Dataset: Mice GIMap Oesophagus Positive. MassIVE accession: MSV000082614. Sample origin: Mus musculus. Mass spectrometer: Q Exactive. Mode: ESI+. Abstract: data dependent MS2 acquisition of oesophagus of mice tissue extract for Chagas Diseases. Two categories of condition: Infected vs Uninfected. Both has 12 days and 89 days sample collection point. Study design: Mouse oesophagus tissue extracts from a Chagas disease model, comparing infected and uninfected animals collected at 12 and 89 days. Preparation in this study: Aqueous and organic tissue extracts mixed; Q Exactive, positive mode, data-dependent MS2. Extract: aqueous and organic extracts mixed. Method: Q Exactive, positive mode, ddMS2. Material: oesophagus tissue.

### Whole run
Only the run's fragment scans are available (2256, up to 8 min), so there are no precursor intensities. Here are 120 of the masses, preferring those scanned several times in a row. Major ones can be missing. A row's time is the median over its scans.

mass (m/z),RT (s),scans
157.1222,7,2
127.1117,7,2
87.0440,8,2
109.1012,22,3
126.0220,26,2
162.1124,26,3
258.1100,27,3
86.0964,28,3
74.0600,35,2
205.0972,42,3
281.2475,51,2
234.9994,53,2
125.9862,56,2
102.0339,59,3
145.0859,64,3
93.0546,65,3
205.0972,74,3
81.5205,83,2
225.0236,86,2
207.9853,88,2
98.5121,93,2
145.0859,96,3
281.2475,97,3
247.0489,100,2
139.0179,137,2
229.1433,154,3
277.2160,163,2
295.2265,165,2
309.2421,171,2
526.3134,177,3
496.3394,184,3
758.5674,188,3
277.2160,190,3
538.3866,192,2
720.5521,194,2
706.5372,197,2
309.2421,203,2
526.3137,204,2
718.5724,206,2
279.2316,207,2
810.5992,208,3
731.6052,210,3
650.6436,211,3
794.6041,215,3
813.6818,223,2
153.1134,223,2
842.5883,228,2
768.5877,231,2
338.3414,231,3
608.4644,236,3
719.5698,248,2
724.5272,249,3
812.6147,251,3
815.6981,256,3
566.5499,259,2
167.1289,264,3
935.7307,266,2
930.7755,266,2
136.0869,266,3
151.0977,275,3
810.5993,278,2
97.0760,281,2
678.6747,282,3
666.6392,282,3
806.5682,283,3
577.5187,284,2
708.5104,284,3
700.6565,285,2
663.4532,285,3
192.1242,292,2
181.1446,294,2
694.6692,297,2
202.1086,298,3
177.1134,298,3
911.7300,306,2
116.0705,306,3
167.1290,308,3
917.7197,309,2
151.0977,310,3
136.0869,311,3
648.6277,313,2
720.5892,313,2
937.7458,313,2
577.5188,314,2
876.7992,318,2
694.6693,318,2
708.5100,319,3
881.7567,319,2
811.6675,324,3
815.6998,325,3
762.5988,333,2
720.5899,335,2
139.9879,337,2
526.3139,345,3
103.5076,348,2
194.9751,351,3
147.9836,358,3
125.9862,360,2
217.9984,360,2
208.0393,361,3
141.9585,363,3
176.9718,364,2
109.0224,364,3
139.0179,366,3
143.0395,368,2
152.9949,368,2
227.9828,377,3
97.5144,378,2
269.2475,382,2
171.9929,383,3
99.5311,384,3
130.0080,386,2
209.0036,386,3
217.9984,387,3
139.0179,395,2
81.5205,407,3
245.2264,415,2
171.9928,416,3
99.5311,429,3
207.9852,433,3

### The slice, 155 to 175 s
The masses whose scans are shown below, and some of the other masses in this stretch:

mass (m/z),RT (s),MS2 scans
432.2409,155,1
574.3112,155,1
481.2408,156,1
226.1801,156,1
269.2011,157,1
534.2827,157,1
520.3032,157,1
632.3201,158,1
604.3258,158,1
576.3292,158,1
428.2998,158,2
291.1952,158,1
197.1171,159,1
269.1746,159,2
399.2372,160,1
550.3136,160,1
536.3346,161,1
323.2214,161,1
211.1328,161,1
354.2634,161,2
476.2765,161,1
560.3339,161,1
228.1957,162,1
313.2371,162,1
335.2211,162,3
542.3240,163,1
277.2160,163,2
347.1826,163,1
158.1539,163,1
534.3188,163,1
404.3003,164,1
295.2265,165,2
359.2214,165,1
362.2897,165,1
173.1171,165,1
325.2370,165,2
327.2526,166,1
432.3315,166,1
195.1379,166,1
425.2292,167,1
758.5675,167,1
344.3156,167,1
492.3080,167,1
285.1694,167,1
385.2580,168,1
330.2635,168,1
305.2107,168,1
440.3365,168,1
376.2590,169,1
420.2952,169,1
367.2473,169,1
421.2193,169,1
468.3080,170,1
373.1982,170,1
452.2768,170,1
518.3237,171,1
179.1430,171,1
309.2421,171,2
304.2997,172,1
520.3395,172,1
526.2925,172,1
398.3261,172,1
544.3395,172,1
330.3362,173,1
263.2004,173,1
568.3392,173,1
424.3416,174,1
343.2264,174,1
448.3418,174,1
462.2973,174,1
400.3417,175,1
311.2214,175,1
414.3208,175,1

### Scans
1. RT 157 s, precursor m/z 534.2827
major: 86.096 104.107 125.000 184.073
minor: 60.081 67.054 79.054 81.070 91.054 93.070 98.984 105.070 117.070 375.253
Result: Formula candidates: C25H45NO9P+, score 0.65. Top candidate: [M+H]+ of C25H44NO9P. Assuming C25H45NO9P+: assigned product ions: 375.253 C23H35O4+, 184.073 C5H15NO4P+, 125.000 C2H6O4P+, 117.070 C9H9+, 105.070 C8H9+, 104.107 C5H14NO+, 98.984 H4O4P+, 93.070 C7H9+, 91.054 C7H7+, 86.096 C5H12N+, 81.070 C6H9+, 79.054 C6H7+, 67.054 C5H7+, 60.081 C3H10N+.

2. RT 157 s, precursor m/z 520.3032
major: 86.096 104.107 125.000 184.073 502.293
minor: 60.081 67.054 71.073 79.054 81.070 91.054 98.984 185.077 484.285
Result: A weak lead: LPC 17:3;O, C25H46NO8P, [M+H]+.
Assigned peaks: 502.293: C25H45NO7P+ (H2O lost) | 184.073: C5H15NO4P+ | 125.000: C2H6O4P+ | 104.107: C5H14NO+ | 86.096: C5H12N+ | 60.081: C3H10N+

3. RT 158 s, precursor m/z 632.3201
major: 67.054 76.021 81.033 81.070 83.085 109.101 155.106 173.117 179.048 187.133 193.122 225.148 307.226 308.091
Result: Best ion formula, uncertain: C29H50N3O10S+.
Assigned peaks: 307.226: C19H31O3+ | 225.148: C13H21O3+ | 193.122: C12H17O2+ | 187.133: C10H19O3+ | 173.117: C9H17O3+ | 155.106: C9H15O2+ | 109.101: C8H13+ | 83.085: C6H11+ | 81.070: C6H9+ | 81.033: C5H5O+ | 76.021: C2H6NS+ | 67.054: C5H7+

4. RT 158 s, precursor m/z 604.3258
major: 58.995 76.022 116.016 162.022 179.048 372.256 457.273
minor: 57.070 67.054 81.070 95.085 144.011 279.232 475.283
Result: Likely formula C28H49N3O9S ([M+H]+, ion C28H50N3O9S+).
Assigned peaks: 475.283: C23H43N2O6S+ | 457.273: C23H41N2O5S+ | 372.256: C20H38NO3S+ | 279.232: C18H31O2+ | 162.022: C5H8NO3S+ | 144.011: C5H6NO2S+ | 116.016: C4H6NOS+ | 95.085: C7H11+ | 81.070: C6H9+ | 76.022: C2H6NS+ | 67.054: C5H7+ | 58.995: C2H3S+ | 57.070: C4H9+

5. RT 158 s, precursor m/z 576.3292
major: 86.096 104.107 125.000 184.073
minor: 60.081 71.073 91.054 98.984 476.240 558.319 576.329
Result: Likely formula C28H50NO9P ([M+H]+, ion C28H51NO9P+). Likely class: Glycerophospholipids.
Assigned peaks: 576.329: precursor | 558.319: C28H49NO8P+ (H2O lost) | 184.073: C5H15NO4P+ | 125.000: C2H6O4P+ | 104.107: C5H14NO+ | 98.984: H4O4P+ | 86.096: C5H12N+ | 60.081: C3H10N+

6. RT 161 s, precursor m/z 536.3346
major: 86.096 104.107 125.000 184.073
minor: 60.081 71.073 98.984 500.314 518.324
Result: A weak lead: LPC 18:2;O, C26H50NO8P, [M+H]+.
Assigned peaks: 518.324: C26H49NO7P+ (H2O lost) | 184.073: C5H15NO4P+ | 125.000: C2H6O4P+ | 104.107: C5H14NO+ | 86.096: C5H12N+ | 60.081: C3H10N+

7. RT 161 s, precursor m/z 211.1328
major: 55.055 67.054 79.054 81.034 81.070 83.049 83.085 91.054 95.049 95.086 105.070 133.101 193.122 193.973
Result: Neutral losses: H2O to 193.122. Fragments with one fitting formula: 133.101 C10H13+, 105.070 C8H9+, 95.086 C7H11+, 95.049 C6H7O+, 91.054 C7H7+, 83.085 C6H11+, 83.049 C5H7O+, 81.070 C6H9+, 81.034 C5H5O+, 79.054 C6H7+, 67.054 C5H7+, 55.055 C4H7+. Possible markers: 91.054 (benzyl or tropylium).

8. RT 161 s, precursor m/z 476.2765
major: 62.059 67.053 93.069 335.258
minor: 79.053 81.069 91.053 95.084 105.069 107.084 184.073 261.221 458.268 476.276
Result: Composition C23H43NO7P+; not identified further. A better scan would help confirm this.
Assigned peaks: 476.276: precursor | 335.258: C21H35O3+ | 261.221: C18H29O+ | 184.073: C5H15NO4P+ | 67.053: C5H7+ | 62.059: C2H8NO+

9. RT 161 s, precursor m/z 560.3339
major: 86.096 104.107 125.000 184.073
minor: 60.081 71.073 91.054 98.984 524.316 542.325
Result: Likely formula C28H50NO8P ([M+H]+, ion C28H51NO8P+). Likely class: Glycerophospholipids.
Assigned peaks: 542.325: C28H49NO7P+ (H2O lost) | 184.073: C5H15NO4P+ | 125.000: C2H6O4P+ | 104.107: C5H14NO+ | 98.984: H4O4P+ | 86.096: C5H12N+ | 60.081: C3H10N+

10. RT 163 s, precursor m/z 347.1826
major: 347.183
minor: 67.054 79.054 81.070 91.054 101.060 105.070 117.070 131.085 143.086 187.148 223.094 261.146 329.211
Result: Best ion formula, uncertain: C18H28NaO5+.
Assigned peaks: 347.183: precursor | 261.146: C14H22NaO3+ (C4H6O2 lost) | 223.094: C10H16NaO4+ | 187.148: C14H19+ | 143.086: C11H11+ | 131.085: C10H11+ | 117.070: C9H9+ | 105.070: C8H9+ | 101.060: C5H9O2+ | 91.054: C7H7+ | 81.070: C6H9+ | 79.054: C6H7+ | 67.054: C5H7+

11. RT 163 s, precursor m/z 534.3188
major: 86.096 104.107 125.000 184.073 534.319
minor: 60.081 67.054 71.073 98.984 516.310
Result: Likely the lipid PC 18:2 (C26H48NO8P, [M+H]+).
Assigned peaks: 534.319: precursor | 184.073: C5H15NO4P+ | 125.000: C2H6O4P+ | 104.107: C5H14NO+ | 86.096: C5H12N+ | 60.081: C3H10N+

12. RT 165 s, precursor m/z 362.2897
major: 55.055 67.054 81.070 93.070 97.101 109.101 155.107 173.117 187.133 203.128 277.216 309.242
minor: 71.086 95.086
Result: Likely formula C19H36O5 ([M+NH4]+, ion C19H40NO5+). Likely class: Fatty Acyls.
Assigned peaks: 309.242: C19H33O3+ (2 H2O + NH3 lost) | 277.216: C18H29O2+ | 203.128: C10H19O4+ | 187.133: C10H19O3+ | 173.117: C9H17O3+ | 155.107: C9H15O2+ | 109.101: C8H13+ | 97.101: C7H13+ | 95.086: C7H11+ | 93.070: C7H9+ | 81.070: C6H9+ | 71.086: C5H11+ | 67.054: C5H7+ | 55.055: C4H7+

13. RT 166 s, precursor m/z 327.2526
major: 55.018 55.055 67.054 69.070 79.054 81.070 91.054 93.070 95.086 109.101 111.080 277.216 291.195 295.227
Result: Likely formula C19H34O4 ([M+H]+, ion C19H35O4+). Likely class: Fatty Acyls.
Assigned peaks: 295.227: C18H31O3+ (CH4O lost) | 277.216: C18H29O2+ | 111.080: C7H11O+ | 109.101: C8H13+ | 95.086: C7H11+ | 93.070: C7H9+ | 91.054: C7H7+ | 81.070: C6H9+ | 79.054: C6H7+ | 69.070: C5H9+ | 67.054: C5H7+ | 55.055: C4H7+ | 55.018: C3H3O+

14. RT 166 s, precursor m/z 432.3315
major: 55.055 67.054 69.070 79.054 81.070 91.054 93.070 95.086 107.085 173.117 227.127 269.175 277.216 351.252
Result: Best ion formula, uncertain: C23H46NO6+. Another ion of the same compound would help confirm this.
Assigned peaks: 351.252: C21H35O4+ | 227.127: C12H19O4+ | 173.117: C9H17O3+ | 107.085: C8H11+ | 95.086: C7H11+ | 93.070: C7H9+ | 91.054: C7H7+ | 81.070: C6H9+ | 79.054: C6H7+ | 69.070: C5H9+ | 67.054: C5H7+ | 55.055: C4H7+

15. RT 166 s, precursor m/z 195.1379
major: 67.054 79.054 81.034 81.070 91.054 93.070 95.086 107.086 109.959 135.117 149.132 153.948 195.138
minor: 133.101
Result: Composition C12H19O2+; not identified further.
Assigned peaks: 195.138: precursor | 149.132: C11H17+ (CH2O2 lost) | 135.117: C10H15+ (C2H4O2 lost) | 133.101: C10H13+ (C2H6O2 lost) | 107.086: C8H11+ (C4H8O2 lost) | 95.086: C7H11+ | 93.070: C7H9+ | 91.054: C7H7+ | 81.070: C6H9+ | 81.034: C5H5O+ | 79.054: C6H7+ | 67.054: C5H7+

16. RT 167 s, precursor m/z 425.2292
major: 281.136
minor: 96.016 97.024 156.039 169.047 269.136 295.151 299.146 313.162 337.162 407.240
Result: Best ion formula, uncertain: C21H38KO6+. Another ion of the same compound would help confirm this.

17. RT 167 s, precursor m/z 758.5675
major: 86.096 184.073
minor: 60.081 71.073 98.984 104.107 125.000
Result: PC 34:2, C42H80NO8P, [M+H]+; phosphatidylcholine by its class-specific fragments.
Assigned peaks: 184.073: C5H15NO4P+ | 125.000: C2H6O4P+ | 98.984: H4O4P+ | 86.096: C5H12N+ | 60.081: C3H10N+

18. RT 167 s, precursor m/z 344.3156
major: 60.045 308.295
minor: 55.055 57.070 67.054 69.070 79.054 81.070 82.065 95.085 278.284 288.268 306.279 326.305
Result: Likely formula C20H41NO3 ([M+H]+, ion C20H42NO3+).
Assigned peaks: 308.295: C20H38NO+ (2 H2O lost) | 278.284: C19H36N+ | 81.070: C6H9+ | 67.054: C5H7+ | 60.045: C2H6NO+ | 57.070: C4H9+

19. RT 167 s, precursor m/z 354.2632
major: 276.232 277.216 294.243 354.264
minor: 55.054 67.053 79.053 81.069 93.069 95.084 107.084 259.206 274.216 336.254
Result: Composition C20H36NO4+; not identified further.
Assigned peaks: 354.264: precursor | 336.254: C20H34NO3+ (H2O lost) | 294.243: C18H32NO2+ (C2H4O2 lost) | 277.216: C18H29O2+ (C2H7NO2 lost) | 276.232: C18H30NO+ (C2H6O3 lost) | 274.216: C18H28NO+ | 259.206: C18H27O+ | 67.053: C5H7+ | 55.054: C4H7+

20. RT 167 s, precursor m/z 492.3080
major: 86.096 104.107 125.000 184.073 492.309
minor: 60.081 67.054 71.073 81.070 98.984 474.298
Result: Fragments are those of a lysophosphatidylcholine. Mass fits LPC 16:2, C24H46NO7P, as [M+H]+.
Assigned peaks: 492.309: precursor | 474.298: C24H45NO6P+ (H2O lost) | 184.073: C5H15NO4P+ | 125.000: C2H6O4P+ | 104.107: C5H14NO+ | 86.096: C5H12N+ | 81.070: C6H9+ | 60.081: C3H10N+

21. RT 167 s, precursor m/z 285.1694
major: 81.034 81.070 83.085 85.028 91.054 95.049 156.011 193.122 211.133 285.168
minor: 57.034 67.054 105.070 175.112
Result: Composition C15H25O5+; not identified further. Likely class: Fatty Acyls.
Assigned peaks: 285.168: precursor | 211.133: C12H19O3+ (C3H6O2 lost) | 193.122: C12H17O2+ (C3H8O3 lost) | 175.112: C12H15O+ | 105.070: C8H9+ | 95.049: C6H7O+ | 91.054: C7H7+ | 85.028: C4H5O2+ | 83.085: C6H11+ | 81.070: C6H9+ | 81.034: C5H5O+ | 67.054: C5H7+ | 57.034: C3H5O+

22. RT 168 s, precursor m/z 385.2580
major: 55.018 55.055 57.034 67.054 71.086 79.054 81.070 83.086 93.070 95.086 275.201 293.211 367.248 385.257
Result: Composition C21H37O6+; not identified further.
Assigned peaks: 385.257: precursor | 367.248: C21H35O5+ (H2O lost) | 293.211: C18H29O3+ (C3H8O3 lost) | 275.201: C18H27O2+ | 95.086: C7H11+ | 93.070: C7H9+ | 83.086: C6H11+ | 81.070: C6H9+ | 79.054: C6H7+ | 71.086: C5H11+ | 67.054: C5H7+ | 57.034: C3H5O+ | 55.055: C4H7+ | 55.018: C3H3O+

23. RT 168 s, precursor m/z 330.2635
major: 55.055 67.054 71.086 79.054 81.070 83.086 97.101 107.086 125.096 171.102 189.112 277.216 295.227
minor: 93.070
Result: Composition C18H36NO4+; not identified further.
Assigned peaks: 295.227: C18H31O3+ (H2O + NH3 lost) | 277.216: C18H29O2+ (2 H2O + NH3 lost) | 189.112: C9H17O4+ | 171.102: C9H15O3+ | 125.096: C8H13O+ | 107.086: C8H11+ | 97.101: C7H13+ | 93.070: C7H9+ | 83.086: C6H11+ | 81.070: C6H9+ | 79.054: C6H7+ | 71.086: C5H11+ | 67.054: C5H7+ | 55.055: C4H7+

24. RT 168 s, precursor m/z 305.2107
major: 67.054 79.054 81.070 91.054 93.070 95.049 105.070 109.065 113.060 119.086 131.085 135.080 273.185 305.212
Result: Composition C19H29O3+; not identified further.
Assigned peaks: 305.212: precursor | 273.185: C18H25O2+ (CH4O lost) | 135.080: C9H11O+ | 131.085: C10H11+ | 119.086: C9H11+ | 113.060: C6H9O2+ | 109.065: C7H9O+ | 105.070: C8H9+ | 95.049: C6H7O+ | 93.070: C7H9+ | 91.054: C7H7+ | 81.070: C6H9+ | 79.054: C6H7+ | 67.054: C5H7+

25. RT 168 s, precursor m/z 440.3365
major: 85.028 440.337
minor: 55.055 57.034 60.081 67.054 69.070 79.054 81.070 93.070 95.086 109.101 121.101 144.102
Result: [M+H]+ of CAR 18:2;O, C25H45NO5 (rule-based lipid annotation).
Assigned peaks: 440.337: precursor | 95.086: C7H11+ | 85.028: C4H5O2+ | 81.070: C6H9+ | 69.070: C5H9+ | 67.054: C5H7+ | 60.081: C3H10N+

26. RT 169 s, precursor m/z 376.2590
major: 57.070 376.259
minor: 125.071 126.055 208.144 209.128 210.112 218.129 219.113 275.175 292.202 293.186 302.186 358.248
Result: Composition C21H34N3O3+; not identified further. Likely class: Benzene and substituted derivatives.
Assigned peaks: 376.259: precursor | 358.248: C21H32N3O2+ (H2O lost) | 302.186: C17H24N3O2+ (C4H10O lost) | 293.186: C16H25N2O3+ (C5H9N lost) | 292.202: C16H26N3O2+ (C5H8O lost) | 275.175: C16H23N2O2+ | 219.113: C12H15N2O2+ | 218.129: C12H16N3O+ | 209.128: C11H17N2O2+ | 208.144: C11H18N3O+ | 126.055: C6H8NO2+ | 125.071: C6H9N2O+ | 57.070: C4H9+

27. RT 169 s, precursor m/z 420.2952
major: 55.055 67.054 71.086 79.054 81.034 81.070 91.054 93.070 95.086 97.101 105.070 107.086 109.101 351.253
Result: Best ion formula, uncertain: C21H42NO7+.
Assigned peaks: 109.101: C8H13+ | 107.086: C8H11+ | 105.070: C8H9+ | 97.101: C7H13+ | 95.086: C7H11+ | 93.070: C7H9+ | 91.054: C7H7+ | 81.070: C6H9+ | 81.034: C5H5O+ | 79.054: C6H7+ | 71.086: C5H11+ | 67.054: C5H7+ | 55.055: C4H7+

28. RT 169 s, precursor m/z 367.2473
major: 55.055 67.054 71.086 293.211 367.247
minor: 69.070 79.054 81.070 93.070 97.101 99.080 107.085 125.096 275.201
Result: Composition C21H35O5+; not identified further.
Assigned peaks: 367.247: precursor | 293.211: C18H29O3+ (C3H6O2 lost) | 275.201: C18H27O2+ (C3H8O3 lost) | 125.096: C8H13O+ | 107.085: C8H11+ | 99.080: C6H11O+ | 97.101: C7H13+ | 93.070: C7H9+ | 81.070: C6H9+ | 79.054: C6H7+ | 71.086: C5H11+ | 69.070: C5H9+ | 67.054: C5H7+ | 55.055: C4H7+

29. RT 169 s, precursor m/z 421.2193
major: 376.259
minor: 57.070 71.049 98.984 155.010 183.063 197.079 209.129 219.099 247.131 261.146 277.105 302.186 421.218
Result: Best ion formula, uncertain: C21H34NaO7+. A better scan would help confirm this.
Assigned peaks: 421.218: precursor | 277.105: C13H18NaO5+ | 261.146: C14H22NaO3+ | 247.131: C13H20NaO3+ | 219.099: C11H16NaO3+ | 197.079: C8H14NaO4+ | 183.063: C7H12NaO4+ | 71.049: C4H7O+ | 57.070: C4H9+

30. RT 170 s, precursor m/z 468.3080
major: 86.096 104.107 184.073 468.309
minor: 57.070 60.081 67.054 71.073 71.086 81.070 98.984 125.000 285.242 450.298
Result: LPC 14:0, C22H46NO7P, [M+H]+; lysophosphatidylcholine by its class-specific fragments.
Assigned peaks: 468.309: precursor | 450.298: C22H45NO6P+ (H2O lost) | 184.073: C5H15NO4P+ | 125.000: C2H6O4P+ | 104.107: C5H14NO+ | 86.096: C5H12N+ | 60.081: C3H10N+

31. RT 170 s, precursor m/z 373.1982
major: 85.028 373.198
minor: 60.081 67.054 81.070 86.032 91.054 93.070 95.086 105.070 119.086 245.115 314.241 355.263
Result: Likely formula C20H30O5 ([M+Na]+, ion C20H30NaO5+).
Assigned peaks: 373.198: precursor | 245.115: C13H18NaO3+ | 85.028: C4H5O2+ | 81.070: C6H9+

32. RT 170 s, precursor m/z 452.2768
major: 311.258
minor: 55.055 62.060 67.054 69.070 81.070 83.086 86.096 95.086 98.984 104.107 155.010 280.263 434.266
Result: lysophosphatidylethanolamine; LPE 16:1; C21H42NO7P; [M+H]+.
Assigned peaks: 434.266: C21H41NO6P+ (H2O lost) | 311.258: C19H35O3+ | 280.263: C18H34NO+ | 155.010: C3H8O5P+ | 98.984: H4O4P+ | 95.086: C7H11+ | 83.086: C6H11+ | 81.070: C6H9+ | 69.070: C5H9+ | 67.054: C5H7+ | 62.060: C2H8NO+ | 55.055: C4H7+

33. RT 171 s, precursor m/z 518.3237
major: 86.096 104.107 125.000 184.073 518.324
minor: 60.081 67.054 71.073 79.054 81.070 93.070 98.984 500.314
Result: Lipid: LPC 18:3 (C26H48NO7P, [M+H]+).
Assigned peaks: 518.324: precursor | 500.314: C26H47NO6P+ (H2O lost) | 184.073: C5H15NO4P+ | 125.000: C2H6O4P+ | 104.107: C5H14NO+ | 86.096: C5H12N+ | 60.081: C3H10N+

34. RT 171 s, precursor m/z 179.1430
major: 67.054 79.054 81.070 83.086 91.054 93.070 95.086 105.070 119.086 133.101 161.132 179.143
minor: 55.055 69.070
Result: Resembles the [M+H-H2O]+ spectrum of FA 18:2 (m/z 263.2369); the precursor differs by -C6H12. Ion formula C12H19O+.
Assigned peaks: 179.143: precursor | 161.132: C12H17+ (H2O lost) | 133.101: C10H13+ (C2H6O lost) | 119.086: C9H11+ (C3H8O lost) | 105.070: C8H9+ (C4H10O lost) | 95.086: C7H11+ (C5H8O lost) | 93.070: C7H9+ (C5H10O lost) | 91.054: C7H7+ (C5H12O lost) | 83.086: C6H11+ (C6H8O lost) | 81.070: C6H9+ (C6H10O lost) | 79.054: C6H7+ | 69.070: C5H9+ | 67.054: C5H7+ | 55.055: C4H7+

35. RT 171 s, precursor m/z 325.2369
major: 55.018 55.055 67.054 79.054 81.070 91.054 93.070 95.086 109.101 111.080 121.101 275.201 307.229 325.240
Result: A weak lead: FA 18:3;O2 methyl ester, C19H32O4, [M+H]+.
Assigned peaks: 325.240: precursor | 275.201: C18H27O2+ | 121.101: C9H13+ | 111.080: C7H11O+ | 109.101: C8H13+ | 95.086: C7H11+ | 93.070: C7H9+ | 91.054: C7H7+ | 81.070: C6H9+ | 79.054: C6H7+ | 67.054: C5H7+ | 55.055: C4H7+ | 55.018: C3H3O+

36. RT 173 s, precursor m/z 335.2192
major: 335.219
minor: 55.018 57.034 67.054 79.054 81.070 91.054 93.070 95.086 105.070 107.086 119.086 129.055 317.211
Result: Likely formula C18H32O4 ([M+Na]+, ion C18H32NaO4+).
Assigned peaks: 335.219: precursor | 129.055: C6H9O3+ | 119.086: C9H11+ | 107.086: C8H11+ | 105.070: C8H9+ | 95.086: C7H11+ | 93.070: C7H9+ | 91.054: C7H7+ | 81.070: C6H9+ | 79.054: C6H7+ | 67.054: C5H7+ | 57.034: C3H5O+ | 55.018: C3H3O+

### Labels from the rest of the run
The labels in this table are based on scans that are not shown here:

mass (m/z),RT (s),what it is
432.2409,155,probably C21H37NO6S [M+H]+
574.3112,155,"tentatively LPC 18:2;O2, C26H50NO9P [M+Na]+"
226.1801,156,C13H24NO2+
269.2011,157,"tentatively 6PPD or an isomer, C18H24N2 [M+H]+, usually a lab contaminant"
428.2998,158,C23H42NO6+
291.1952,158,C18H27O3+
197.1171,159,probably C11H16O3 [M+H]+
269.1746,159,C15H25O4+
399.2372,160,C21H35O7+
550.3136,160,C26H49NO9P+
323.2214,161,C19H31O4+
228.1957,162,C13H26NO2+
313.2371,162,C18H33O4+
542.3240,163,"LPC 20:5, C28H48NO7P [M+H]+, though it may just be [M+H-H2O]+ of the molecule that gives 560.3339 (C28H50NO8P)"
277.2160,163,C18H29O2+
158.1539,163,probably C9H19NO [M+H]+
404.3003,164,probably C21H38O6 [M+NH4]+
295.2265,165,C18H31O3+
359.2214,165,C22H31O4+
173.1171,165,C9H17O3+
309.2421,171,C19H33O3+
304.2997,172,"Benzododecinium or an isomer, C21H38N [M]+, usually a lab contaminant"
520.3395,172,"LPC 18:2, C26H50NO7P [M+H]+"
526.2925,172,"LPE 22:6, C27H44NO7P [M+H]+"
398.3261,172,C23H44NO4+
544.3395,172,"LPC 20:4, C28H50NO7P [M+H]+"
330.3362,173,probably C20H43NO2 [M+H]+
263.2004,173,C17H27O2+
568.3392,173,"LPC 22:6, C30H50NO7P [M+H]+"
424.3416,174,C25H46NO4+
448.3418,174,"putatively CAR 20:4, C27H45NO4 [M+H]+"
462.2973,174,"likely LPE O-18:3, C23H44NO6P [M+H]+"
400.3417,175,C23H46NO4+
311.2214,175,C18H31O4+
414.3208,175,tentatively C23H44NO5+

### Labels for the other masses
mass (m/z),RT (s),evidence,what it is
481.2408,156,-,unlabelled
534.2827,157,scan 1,unlabelled
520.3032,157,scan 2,"tentatively LPC 17:3;O, C25H46NO8P [M+H]+"
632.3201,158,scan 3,tentatively C29H50N3O10S+
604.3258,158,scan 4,probably C28H49N3O9S [M+H]+
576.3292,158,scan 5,probably C28H50NO9P [M+H]+
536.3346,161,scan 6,"tentatively LPC 18:2;O, C26H50NO8P [M+H]+"
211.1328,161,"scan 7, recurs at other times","unlabelled (perhaps background, or a peak's tail)"
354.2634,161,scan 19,C20H36NO4+
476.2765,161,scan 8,probably C23H43NO7P+
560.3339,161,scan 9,probably C28H50NO8P [M+H]+
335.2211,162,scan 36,probably C18H32O4 [M+Na]+
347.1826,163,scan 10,tentatively C18H28NaO5+
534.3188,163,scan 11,"likely PC 18:2, C26H48NO8P [M+H]+"
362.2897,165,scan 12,probably C19H36O5 [M+NH4]+
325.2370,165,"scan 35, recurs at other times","tentatively FA 18:3;O2 methyl ester, C19H32O4 [M+H]+ (perhaps background, or a peak's tail)"
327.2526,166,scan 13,probably C19H34O4 [M+H]+
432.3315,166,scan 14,tentatively C23H46NO6+
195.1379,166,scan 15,C12H19O2+
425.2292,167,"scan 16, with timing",probably [M+K]+ of the molecule that gives 404.3003 (C21H38O6)
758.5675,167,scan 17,"PC 34:2, C42H80NO8P [M+H]+"
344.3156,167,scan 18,probably C20H41NO3 [M+H]+
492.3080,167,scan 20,"LPC 16:2, C24H46NO7P [M+H]+"
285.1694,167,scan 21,C15H25O5+
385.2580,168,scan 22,C21H37O6+
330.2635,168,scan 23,C18H36NO4+
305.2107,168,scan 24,C19H29O3+
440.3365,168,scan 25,"CAR 18:2;O, C25H45NO5 [M+H]+"
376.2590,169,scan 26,C21H34N3O3+
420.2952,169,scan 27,tentatively C21H42NO7+
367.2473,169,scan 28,C21H35O5+
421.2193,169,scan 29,tentatively C21H34NaO7+
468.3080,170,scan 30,"LPC 14:0, C22H46NO7P [M+H]+"
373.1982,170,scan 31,probably C20H30O5 [M+Na]+
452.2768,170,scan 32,"LPE 16:1, C21H42NO7P [M+H]+"
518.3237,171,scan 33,"LPC 18:3, C26H48NO7P [M+H]+"
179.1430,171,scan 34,C12H19O+
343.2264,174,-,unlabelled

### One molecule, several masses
- At 164 s, 2 masses probably come from one molecule, C21H38O6: 404.3003 [M+NH4]+ and 425.2292 [M+K]+.